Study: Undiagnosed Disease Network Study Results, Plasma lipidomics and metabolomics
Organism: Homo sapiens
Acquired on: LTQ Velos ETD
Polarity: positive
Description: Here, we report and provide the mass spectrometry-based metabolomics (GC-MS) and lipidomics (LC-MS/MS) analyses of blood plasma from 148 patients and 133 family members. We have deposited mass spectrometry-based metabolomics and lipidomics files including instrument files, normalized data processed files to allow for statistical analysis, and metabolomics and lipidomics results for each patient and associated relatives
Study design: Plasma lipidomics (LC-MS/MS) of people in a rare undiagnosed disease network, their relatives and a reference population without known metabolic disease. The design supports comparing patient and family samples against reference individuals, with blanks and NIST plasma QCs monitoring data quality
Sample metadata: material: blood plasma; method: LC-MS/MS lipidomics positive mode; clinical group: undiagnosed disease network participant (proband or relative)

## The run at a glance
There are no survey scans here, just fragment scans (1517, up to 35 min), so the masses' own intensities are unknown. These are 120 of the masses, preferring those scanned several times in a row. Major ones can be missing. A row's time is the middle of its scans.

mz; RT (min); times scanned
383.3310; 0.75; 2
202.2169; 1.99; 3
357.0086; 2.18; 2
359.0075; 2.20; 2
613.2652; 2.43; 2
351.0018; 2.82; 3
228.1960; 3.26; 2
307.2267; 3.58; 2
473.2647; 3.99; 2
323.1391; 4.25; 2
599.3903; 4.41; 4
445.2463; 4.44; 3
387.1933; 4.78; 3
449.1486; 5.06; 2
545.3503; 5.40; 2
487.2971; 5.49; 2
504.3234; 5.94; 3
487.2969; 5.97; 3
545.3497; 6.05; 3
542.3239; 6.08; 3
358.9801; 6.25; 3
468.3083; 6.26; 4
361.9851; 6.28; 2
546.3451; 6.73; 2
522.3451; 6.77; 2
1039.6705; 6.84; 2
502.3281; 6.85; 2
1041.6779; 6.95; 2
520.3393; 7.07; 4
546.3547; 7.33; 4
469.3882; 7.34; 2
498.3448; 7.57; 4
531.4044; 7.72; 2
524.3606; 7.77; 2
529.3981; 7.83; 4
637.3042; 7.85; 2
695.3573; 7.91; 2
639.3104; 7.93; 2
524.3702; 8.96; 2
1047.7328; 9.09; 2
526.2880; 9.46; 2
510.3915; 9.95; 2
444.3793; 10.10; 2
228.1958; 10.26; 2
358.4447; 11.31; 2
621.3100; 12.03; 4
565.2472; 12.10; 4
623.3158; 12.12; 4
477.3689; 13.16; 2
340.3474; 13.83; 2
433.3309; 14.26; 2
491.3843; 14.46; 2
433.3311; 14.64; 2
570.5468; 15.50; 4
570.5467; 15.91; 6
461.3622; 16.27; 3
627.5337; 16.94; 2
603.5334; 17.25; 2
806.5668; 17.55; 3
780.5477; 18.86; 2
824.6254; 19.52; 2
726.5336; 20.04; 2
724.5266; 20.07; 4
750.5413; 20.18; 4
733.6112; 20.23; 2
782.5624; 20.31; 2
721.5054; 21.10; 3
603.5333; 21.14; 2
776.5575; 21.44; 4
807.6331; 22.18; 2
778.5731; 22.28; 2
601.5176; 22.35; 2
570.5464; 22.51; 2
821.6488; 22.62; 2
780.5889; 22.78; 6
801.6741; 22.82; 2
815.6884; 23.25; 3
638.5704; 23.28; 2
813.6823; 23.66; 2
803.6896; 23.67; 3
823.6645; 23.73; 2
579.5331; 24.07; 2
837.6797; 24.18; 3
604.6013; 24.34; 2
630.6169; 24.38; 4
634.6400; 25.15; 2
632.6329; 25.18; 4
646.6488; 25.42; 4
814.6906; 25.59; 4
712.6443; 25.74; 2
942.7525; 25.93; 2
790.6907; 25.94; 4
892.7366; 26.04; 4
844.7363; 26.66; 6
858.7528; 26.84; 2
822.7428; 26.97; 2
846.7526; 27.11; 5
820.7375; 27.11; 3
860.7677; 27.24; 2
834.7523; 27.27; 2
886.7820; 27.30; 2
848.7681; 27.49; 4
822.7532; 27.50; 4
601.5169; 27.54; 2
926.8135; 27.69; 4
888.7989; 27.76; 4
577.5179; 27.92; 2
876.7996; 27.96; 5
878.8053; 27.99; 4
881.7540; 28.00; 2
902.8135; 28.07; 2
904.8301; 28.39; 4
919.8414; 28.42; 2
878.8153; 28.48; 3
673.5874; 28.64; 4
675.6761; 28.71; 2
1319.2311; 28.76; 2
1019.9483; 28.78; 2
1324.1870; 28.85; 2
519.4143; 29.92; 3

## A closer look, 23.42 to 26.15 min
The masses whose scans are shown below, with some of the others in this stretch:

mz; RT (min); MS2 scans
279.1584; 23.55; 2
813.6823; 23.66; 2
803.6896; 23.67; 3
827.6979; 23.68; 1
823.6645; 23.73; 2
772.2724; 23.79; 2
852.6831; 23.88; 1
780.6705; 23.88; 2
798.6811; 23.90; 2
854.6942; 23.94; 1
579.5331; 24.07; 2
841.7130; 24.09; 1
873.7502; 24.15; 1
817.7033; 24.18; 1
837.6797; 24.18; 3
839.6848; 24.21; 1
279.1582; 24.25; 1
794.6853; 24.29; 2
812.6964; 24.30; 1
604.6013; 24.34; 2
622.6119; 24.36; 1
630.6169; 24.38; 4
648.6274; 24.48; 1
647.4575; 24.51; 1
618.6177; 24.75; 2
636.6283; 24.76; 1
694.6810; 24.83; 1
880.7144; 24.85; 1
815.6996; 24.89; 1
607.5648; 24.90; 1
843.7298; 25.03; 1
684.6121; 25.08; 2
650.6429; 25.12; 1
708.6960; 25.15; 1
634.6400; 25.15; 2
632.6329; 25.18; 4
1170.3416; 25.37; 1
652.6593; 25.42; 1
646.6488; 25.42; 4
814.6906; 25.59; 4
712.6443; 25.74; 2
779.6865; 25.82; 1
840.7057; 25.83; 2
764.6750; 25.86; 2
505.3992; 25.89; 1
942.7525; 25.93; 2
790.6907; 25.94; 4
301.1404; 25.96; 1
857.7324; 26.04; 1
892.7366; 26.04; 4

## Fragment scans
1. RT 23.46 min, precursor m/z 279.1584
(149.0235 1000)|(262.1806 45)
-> Likely formula C16H22O4 ([M+H]+, ion C16H23O4+).
Ranked candidates for C16H22O4 [M+H]+: 0.27 Dibutyl phthalate, CCCCOC(=O)c1ccccc1C(=O)OCCCC | 0.06 Octyl hydrogen phthalate, CCCCCCCCOC(=O)c1ccccc1C(=O)O | 0.06 Diisobutyl phthalate, CC(C)COC(=O)c1ccccc1C(=O)OCC(C)C | 0.61 other
Assigned peaks: m/z 149.0235 C8H5O3+ (loss of C8H18O)

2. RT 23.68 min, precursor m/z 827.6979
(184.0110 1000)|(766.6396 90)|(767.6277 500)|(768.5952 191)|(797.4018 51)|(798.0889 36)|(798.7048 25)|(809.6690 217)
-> Tentative composition C48H96N2O6P+. A better scan would help confirm this.

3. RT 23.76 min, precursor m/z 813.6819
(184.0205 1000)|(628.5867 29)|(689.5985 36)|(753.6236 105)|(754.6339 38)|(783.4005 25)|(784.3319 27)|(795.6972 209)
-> Tentative composition C47H94N2O6P+. A better scan would help confirm this. Much of the strong signal is not assigned to this ion.

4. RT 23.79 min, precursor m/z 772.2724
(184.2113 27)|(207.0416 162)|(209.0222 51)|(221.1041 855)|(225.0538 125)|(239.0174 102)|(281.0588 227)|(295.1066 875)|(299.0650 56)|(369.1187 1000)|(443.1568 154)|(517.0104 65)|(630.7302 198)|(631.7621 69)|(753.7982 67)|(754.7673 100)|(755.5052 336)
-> Reads as siloxane background ion. A better scan would help confirm this.

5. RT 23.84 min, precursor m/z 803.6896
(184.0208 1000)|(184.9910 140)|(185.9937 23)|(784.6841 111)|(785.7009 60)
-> Tentative composition C46H94N2O6P+. The selected precursor is its M+2 isotope peak.

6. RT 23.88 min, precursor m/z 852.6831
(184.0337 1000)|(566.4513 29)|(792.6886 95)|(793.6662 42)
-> Tentative composition C50H95NO7P+. A better scan would help confirm this. Much of the strong signal is not assigned to this ion.

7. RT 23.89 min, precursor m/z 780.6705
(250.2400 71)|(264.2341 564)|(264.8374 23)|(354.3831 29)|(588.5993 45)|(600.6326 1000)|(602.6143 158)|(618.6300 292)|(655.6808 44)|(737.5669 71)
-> Composition C47H90NO7+; not identified further. A better scan would help confirm this.

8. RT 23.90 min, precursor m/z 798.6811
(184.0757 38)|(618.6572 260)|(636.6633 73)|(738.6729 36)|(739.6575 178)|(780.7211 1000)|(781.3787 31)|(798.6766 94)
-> Composition C47H92NO8+; not identified further. A better scan would help confirm this. Much of the strong signal is not assigned to this ion.

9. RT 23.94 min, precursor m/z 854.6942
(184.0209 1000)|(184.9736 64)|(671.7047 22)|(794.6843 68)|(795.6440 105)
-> Tentative composition C50H97NO7P+. A better scan would help confirm this. Much of the strong signal is not assigned to this ion.

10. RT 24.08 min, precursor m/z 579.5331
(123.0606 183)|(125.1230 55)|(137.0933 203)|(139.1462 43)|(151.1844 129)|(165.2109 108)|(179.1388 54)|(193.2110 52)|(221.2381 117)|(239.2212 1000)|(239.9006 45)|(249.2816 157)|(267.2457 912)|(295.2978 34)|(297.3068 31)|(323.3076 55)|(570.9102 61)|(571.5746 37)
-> Composition C37H71O4+; not identified further. A better scan would help confirm this.

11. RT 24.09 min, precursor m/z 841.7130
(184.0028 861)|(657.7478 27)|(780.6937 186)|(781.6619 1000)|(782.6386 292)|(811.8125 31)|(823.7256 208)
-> Tentative composition C49H98N2O6P+. A better scan would help confirm this.

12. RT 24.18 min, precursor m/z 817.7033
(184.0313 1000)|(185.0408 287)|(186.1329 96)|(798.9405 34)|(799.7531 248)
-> A weak lead: SM 42:1;O2, C47H95N2O6P, [M+H]+. The selected precursor is its M+2 isotope peak.

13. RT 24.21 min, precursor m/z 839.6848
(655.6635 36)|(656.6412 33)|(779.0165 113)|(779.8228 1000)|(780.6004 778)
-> Tentative composition C47H95N2NaO6P+. The selected precursor is its M+2 isotope peak.

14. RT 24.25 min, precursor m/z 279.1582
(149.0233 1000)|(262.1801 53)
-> Likely formula C16H22O4 ([M+H]+, ion C16H23O4+). Class: Benzene and substituted derivatives.
Ranked candidates for C16H22O4 [M+H]+: 0.27 Dibutyl phthalate, CCCCOC(=O)c1ccccc1C(=O)OCCCC | 0.07 Diisobutyl phthalate, CC(C)COC(=O)c1ccccc1C(=O)OCC(C)C | 0.06 Octyl hydrogen phthalate, CCCCCCCCOC(=O)c1ccccc1C(=O)O | 0.60 other
Assigned peaks: m/z 149.0233 C8H5O3+ (loss of C8H18O)

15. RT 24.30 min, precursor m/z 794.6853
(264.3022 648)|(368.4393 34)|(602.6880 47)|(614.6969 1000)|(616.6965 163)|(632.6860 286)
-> Composition C48H92NO7+; not identified further. A better scan would help confirm this.

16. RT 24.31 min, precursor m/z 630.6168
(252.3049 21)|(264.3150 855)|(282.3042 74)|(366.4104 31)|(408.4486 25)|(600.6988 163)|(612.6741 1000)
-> Composition C42H80NO2+; not identified further. A better scan would help confirm this. Much of the strong signal is not assigned to this ion.

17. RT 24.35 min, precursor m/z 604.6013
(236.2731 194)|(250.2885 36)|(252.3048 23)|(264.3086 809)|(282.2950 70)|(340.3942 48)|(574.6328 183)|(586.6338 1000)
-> Tentative composition C40H78NO2+. A better scan would help confirm this. Much of the strong signal is not assigned to this ion.

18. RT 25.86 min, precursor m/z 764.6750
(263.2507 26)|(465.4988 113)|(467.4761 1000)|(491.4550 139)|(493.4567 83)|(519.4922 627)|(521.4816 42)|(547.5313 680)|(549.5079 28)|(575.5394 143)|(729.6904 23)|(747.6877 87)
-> Composition C47H90NO6+; not identified further. A better scan would help confirm this. Much of the strong signal is not assigned to this ion.

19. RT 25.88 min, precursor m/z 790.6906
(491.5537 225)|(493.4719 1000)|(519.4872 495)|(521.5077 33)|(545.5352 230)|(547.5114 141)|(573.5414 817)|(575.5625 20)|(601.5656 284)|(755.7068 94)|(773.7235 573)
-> Composition C49H92NO6+; not identified further. A better scan would help confirm this.

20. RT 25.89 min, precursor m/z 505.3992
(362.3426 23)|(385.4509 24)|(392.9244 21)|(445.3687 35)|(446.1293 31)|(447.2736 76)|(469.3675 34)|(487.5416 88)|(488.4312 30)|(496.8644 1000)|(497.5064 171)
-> Tentative composition C30H53N2O4+. A better scan would help confirm this. Much of the strong signal is not assigned to this ion.

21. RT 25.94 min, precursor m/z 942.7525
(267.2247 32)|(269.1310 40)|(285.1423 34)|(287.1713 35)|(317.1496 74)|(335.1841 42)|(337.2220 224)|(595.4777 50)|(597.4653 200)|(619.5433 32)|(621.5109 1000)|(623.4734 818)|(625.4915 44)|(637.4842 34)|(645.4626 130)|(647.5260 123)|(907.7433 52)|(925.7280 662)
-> Likely formula C61H96O6 ([M+NH4]+, ion C61H100NO6+). A better scan would help confirm this.
Assigned peaks: m/z 925.7280 C61H97O6+ (loss of NH3) | m/z 647.5260 C40H71O6+ | m/z 621.5109 C38H69O6+ | m/z 597.4653 C42H61O2+

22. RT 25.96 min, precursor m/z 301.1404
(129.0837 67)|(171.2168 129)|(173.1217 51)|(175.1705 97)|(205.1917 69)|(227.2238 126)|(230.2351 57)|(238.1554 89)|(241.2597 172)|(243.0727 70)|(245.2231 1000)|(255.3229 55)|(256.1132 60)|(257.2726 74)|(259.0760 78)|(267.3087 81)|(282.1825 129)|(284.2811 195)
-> Tentative composition C16H22NaO4+. A better scan would help confirm this.

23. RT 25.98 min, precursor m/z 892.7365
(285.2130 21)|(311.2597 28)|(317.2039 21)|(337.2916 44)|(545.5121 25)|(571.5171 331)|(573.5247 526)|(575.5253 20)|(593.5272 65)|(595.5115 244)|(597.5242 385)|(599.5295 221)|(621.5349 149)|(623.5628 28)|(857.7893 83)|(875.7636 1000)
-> Tentative composition C57H98NO6+. A better scan would help confirm this.
Assigned peaks: m/z 621.5349 C38H71NO5+• | m/z 599.5295 C39H69NO3+• | m/z 597.5242 C40H69O3+ | m/z 595.5115 C40H67O3+ | m/z 593.5272 C41H69O2+ | m/z 573.5247 C38H69O3+

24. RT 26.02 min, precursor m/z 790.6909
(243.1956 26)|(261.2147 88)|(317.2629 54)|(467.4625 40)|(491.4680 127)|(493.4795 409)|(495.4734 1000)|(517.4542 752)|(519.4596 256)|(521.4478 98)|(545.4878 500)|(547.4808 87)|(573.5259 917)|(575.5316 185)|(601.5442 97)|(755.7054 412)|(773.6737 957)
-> Tentative composition C49H92NO6+.

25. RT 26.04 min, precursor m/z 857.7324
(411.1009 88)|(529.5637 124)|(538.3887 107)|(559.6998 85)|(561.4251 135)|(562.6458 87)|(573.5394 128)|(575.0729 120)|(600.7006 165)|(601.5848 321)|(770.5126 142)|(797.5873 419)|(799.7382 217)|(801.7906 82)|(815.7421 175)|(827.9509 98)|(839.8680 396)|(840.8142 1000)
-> Tentative composition C53H97N2O6+. Another ion of the same compound would help confirm this.

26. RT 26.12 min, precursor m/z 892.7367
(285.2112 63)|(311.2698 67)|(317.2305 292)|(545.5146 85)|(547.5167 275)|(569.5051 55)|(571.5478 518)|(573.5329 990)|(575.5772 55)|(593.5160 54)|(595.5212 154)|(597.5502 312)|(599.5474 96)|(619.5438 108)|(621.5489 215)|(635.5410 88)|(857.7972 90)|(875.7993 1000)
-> Tentative composition C57H98NO6+.
Assigned peaks: m/z 635.5410 C43H71O3+ | m/z 621.5489 C42H71NO2+• | m/z 619.5438 C43H71O2+ | m/z 597.5502 C40H71NO2+• | m/z 593.5160 C37H69O5+ | m/z 575.5772 C39H75O2+ | m/z 571.5478 C39H71O2+ | m/z 545.5146 C33H69O5+

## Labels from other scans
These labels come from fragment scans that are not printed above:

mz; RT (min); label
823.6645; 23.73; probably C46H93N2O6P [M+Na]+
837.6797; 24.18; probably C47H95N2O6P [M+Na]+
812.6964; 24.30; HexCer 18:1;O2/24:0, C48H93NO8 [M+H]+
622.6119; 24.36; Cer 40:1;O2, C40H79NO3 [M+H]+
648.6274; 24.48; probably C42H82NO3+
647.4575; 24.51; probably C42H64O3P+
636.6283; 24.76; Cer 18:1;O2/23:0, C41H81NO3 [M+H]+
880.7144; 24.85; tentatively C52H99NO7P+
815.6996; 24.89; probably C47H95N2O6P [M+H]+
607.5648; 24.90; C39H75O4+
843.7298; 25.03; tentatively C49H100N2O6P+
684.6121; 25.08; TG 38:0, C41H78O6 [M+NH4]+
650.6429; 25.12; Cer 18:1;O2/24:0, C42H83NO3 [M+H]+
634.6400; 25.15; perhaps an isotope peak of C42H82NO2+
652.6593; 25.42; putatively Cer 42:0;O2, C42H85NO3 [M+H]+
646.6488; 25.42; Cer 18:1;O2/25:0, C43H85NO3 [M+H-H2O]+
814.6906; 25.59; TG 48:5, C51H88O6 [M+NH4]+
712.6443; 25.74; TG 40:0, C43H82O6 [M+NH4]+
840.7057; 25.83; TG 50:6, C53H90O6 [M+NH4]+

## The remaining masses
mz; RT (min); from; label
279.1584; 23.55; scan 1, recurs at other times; probably C16H22O4 [M+H]+ (perhaps background, or a peak's tail)
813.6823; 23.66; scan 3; tentatively C47H94N2O6P+ (the spectrum may be mixed)
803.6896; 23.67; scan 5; perhaps an isotope peak of C46H94N2O6P+
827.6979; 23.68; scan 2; tentatively C48H96N2O6P+
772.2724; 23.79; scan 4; probably a siloxane background ion
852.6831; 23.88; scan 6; tentatively C50H95NO7P+ (the spectrum may be mixed)
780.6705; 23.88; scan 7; probably C47H90NO7+
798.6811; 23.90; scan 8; probably C47H92NO8+ (the spectrum may be mixed)
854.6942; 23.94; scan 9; tentatively C50H97NO7P+ (the spectrum may be mixed)
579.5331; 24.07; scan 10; probably C37H71O4+
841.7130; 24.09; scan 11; tentatively C49H98N2O6P+
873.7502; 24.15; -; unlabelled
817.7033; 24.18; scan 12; perhaps an isotope peak of C47H96N2O6P+
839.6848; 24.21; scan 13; perhaps an isotope peak of C47H95N2NaO6P+
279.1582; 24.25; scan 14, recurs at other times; probably C16H22O4 [M+H]+ (perhaps background, or a peak's tail)
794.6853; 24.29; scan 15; probably C48H92NO7+
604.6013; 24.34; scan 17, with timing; probably [M+H-H2O]+ of the molecule that gives 622.6119 (Cer 40:1;O2)
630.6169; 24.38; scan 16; probably C42H80NO2+ (the spectrum may be mixed)
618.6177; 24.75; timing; probably [M+H-H2O]+ of the molecule that gives 636.6283 (Cer 18:1;O2/23:0)
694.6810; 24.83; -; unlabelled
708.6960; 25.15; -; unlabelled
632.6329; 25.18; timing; probably [M+H-H2O]+ of the molecule that gives 650.6429 (Cer 18:1;O2/24:0)
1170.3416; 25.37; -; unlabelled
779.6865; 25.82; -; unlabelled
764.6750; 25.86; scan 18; probably C47H90NO6+ (the spectrum may be mixed)
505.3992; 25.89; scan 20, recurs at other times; tentatively C30H53N2O4+ (the spectrum may be mixed) (perhaps background, or a peak's tail)
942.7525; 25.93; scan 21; probably C61H96O6 [M+NH4]+
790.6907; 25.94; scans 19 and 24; probably C49H92NO6+
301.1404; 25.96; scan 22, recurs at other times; tentatively C16H22NaO4+ (perhaps background, or a peak's tail)
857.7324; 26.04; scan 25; tentatively C53H97N2O6+
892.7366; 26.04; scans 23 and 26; tentatively C57H98NO6+

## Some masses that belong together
- At 24.36 min, 2 masses probably come from one molecule, Cer 40:1;O2 (C40H79NO3): 622.6119 [M+H]+ and 604.6013 [M+H-H2O]+.
- At 24.76 min, 2 masses probably come from one molecule, Cer 18:1;O2/23:0 (C41H81NO3): 636.6283 [M+H]+ and 618.6177 [M+H-H2O]+.
- At 25.12 min, 2 masses probably come from one molecule, Cer 18:1;O2/24:0 (C42H83NO3): 650.6429 [M+H]+ and 632.6329 [M+H-H2O]+.